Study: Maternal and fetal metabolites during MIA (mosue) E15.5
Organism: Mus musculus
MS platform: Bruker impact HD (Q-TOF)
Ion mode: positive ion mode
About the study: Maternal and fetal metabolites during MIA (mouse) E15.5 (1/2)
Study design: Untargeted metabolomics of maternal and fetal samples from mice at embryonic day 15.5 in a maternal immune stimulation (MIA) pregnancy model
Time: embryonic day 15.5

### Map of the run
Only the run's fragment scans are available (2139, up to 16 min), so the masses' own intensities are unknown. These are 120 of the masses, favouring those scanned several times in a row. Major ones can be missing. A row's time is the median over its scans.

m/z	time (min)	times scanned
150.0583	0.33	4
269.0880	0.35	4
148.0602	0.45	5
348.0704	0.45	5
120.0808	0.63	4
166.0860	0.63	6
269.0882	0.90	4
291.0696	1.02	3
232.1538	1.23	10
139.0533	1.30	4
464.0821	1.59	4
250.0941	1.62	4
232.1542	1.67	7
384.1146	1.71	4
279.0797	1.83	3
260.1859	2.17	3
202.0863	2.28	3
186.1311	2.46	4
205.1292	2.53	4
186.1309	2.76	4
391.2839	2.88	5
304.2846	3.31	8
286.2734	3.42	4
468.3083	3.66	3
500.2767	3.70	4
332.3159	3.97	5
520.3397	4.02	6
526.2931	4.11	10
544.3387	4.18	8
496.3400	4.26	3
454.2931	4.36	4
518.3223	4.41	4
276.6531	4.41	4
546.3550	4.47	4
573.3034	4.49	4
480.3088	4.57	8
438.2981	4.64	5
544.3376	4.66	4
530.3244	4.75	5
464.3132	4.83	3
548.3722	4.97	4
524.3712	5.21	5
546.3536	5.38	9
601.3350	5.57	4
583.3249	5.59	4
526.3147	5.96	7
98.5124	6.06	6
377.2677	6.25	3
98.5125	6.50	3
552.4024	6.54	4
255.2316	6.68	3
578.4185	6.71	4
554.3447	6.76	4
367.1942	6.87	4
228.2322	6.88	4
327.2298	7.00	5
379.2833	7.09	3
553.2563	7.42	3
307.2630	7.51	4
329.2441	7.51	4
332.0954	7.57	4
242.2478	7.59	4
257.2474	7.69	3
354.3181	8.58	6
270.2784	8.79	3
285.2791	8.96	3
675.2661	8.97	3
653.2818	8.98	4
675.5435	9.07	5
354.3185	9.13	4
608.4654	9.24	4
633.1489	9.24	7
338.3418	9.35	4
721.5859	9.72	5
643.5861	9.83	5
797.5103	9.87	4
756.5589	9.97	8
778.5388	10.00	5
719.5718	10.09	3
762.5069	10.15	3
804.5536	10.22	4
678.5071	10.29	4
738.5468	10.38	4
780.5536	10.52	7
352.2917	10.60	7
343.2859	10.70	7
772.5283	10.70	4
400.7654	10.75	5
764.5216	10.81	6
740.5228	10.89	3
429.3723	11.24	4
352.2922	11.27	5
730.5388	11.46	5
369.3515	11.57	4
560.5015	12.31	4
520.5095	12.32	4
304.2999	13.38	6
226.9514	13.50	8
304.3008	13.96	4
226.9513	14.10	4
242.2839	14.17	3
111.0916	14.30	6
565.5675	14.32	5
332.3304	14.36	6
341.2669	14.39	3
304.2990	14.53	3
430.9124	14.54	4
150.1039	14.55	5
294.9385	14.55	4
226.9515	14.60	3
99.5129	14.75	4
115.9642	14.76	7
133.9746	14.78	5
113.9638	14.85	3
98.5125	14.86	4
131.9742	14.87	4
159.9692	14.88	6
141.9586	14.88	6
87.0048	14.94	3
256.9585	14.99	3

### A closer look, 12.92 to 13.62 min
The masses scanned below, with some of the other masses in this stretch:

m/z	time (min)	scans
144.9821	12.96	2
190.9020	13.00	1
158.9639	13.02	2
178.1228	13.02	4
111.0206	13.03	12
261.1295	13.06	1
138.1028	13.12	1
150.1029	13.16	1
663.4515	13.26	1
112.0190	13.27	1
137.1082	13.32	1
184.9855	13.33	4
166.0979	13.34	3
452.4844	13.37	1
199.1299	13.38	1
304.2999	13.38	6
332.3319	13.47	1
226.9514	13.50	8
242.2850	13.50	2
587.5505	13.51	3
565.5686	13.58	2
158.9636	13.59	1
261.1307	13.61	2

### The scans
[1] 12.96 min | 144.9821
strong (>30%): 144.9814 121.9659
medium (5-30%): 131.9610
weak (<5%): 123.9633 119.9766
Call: Likely inorganic or metal-containing ion. (p = 0.80)

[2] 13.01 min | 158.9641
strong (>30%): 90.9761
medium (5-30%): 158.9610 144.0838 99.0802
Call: Likely salt cluster ion. This scan alone may not settle the call. (p = 0.59)

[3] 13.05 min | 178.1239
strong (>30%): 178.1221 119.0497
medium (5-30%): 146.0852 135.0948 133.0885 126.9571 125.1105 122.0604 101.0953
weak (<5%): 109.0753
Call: Neutral losses: C4H8 to 122.0604, C3H9N to 119.0497. By mass alone: 122.0604 C7H8NO+.

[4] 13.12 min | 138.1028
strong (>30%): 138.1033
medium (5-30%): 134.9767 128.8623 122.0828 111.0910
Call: Likely formula C7H11N3 ([M+H]+, ion C7H12N3+).

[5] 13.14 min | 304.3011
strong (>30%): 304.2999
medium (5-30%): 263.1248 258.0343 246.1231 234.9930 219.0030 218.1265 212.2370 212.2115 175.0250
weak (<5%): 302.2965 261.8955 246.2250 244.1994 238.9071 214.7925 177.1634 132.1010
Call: Ion formula C21H38N+; adduct and structure open. This scan alone may not settle the call.

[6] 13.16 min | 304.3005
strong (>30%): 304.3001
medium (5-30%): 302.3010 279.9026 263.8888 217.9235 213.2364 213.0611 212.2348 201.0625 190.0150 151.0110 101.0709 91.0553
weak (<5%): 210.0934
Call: Ion formula C21H38N+; adduct and structure open.

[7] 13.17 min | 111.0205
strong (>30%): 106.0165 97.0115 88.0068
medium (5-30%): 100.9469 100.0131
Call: Ion formula probably C2H8O3P+.

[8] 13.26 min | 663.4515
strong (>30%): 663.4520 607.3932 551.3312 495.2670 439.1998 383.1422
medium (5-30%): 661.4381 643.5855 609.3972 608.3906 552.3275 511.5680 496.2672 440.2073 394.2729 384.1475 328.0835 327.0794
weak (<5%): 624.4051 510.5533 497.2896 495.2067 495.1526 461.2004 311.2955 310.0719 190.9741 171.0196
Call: Ion formula probably C42H64O4P+. This scan alone may not settle the call.

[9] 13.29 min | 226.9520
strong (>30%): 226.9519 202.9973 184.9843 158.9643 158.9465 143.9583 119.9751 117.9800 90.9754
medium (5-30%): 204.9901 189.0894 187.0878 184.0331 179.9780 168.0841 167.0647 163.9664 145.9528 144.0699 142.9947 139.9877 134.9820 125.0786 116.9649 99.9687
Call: Likely salt cluster ion. This scan alone may not settle the call. (p = 0.76)

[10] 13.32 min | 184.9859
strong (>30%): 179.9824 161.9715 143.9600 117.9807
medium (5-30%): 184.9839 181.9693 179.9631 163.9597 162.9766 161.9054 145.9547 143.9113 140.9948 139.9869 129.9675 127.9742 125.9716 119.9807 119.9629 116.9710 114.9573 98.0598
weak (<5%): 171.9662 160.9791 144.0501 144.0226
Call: Likely inorganic or metal-containing ion. (p = 0.80)

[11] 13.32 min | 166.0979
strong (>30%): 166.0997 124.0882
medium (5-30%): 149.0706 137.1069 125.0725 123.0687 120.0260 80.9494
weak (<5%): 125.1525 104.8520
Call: Neutral losses: NH3 to 149.0706, C2H2O to 124.0882. Candidate ion formulas, none certain: C8H12N3O+, score 0.54. The first would be C8H11N3O as [M+H]+.

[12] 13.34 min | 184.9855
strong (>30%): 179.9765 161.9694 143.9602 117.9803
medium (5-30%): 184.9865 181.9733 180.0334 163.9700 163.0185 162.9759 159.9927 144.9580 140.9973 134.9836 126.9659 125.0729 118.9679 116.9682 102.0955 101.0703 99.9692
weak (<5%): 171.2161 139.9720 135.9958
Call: Likely inorganic or metal-containing ion. (p = 0.80)

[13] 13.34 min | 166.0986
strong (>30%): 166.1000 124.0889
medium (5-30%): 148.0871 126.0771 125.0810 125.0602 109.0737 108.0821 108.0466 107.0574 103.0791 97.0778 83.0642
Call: Neutral losses: H2O to 148.0871, C2H2O to 124.0889. By mass alone: 125.0602 C7H9O2+. Candidate ion formulas, none certain: C6H17NO2P+, score 0.09.

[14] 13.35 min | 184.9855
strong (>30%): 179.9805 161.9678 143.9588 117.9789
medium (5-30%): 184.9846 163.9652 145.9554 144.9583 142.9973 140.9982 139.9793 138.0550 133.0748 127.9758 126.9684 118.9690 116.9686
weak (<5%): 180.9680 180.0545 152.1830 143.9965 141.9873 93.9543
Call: Likely inorganic or metal-containing ion. (p = 0.80)

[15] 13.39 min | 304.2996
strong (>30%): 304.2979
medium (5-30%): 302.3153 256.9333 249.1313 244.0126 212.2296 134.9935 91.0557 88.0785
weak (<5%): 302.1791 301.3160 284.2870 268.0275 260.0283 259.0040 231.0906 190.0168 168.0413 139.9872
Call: Ion formula probably C21H38N+. This scan alone may not settle the call.

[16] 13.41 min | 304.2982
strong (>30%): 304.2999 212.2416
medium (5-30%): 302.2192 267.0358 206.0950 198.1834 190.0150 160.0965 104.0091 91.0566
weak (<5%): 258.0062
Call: Ion formula probably C21H38N+.

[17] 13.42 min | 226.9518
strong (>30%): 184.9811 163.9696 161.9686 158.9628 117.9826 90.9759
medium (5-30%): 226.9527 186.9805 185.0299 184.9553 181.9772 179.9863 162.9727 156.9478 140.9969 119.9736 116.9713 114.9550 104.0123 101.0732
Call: Likely salt cluster ion. (p = 0.80)

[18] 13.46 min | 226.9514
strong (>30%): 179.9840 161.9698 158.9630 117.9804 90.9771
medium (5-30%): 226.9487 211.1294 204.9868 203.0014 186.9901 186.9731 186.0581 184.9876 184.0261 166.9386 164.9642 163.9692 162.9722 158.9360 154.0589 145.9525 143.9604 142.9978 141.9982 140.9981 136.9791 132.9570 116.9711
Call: Likely salt cluster ion. This scan alone may not settle the call. (p = 0.78)

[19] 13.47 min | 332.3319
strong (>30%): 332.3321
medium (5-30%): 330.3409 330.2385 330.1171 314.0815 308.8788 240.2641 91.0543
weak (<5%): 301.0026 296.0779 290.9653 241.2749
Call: Ion formula probably C23H42N+.

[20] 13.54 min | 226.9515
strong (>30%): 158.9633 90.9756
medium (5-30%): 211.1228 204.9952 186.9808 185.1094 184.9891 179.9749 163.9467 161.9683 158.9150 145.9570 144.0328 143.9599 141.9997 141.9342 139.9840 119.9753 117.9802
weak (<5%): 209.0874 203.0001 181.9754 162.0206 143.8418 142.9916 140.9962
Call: Likely salt cluster ion. This scan alone may not settle the call. (p = 0.78)

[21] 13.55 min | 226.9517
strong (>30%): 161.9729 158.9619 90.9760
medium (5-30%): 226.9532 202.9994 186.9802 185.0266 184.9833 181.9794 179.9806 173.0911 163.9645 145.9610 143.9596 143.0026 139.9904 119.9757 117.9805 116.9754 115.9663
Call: Likely salt cluster ion. (p = 0.80)

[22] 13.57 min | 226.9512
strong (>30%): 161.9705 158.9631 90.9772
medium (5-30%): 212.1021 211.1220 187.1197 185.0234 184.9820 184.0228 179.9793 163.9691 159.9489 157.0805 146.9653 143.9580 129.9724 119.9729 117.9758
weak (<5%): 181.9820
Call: Likely salt cluster ion. (p = 0.80)

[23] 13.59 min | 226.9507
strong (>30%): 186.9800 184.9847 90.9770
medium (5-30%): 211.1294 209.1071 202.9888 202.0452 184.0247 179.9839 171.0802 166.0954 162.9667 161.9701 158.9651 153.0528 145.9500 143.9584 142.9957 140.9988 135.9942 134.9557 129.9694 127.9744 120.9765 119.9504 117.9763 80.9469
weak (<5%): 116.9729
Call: Likely salt cluster ion. This scan alone may not settle the call. (p = 0.78)

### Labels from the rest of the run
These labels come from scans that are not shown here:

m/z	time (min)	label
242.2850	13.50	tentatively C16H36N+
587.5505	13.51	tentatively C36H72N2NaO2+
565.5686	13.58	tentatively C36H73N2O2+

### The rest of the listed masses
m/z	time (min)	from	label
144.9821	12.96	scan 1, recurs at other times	probably an inorganic or metal-containing ion (perhaps background, or a peak's tail)
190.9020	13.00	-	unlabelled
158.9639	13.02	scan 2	probably a salt cluster ion
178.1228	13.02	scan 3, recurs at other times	unlabelled (perhaps background, or a peak's tail)
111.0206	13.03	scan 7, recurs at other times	tentatively C2H8O3P+ (perhaps background, or a peak's tail)
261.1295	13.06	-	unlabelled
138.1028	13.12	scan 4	probably C7H11N3 [M+H]+
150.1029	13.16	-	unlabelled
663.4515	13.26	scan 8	tentatively C42H64O4P+
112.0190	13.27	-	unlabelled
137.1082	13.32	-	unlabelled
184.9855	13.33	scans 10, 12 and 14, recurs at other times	probably an inorganic or metal-containing ion (perhaps background, or a peak's tail)
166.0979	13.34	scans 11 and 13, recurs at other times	unlabelled (perhaps background, or a peak's tail)
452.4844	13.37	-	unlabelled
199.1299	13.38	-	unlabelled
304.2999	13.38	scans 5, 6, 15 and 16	probably C21H38N+
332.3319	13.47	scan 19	tentatively C23H42N+
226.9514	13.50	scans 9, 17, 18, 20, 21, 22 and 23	probably a salt cluster ion
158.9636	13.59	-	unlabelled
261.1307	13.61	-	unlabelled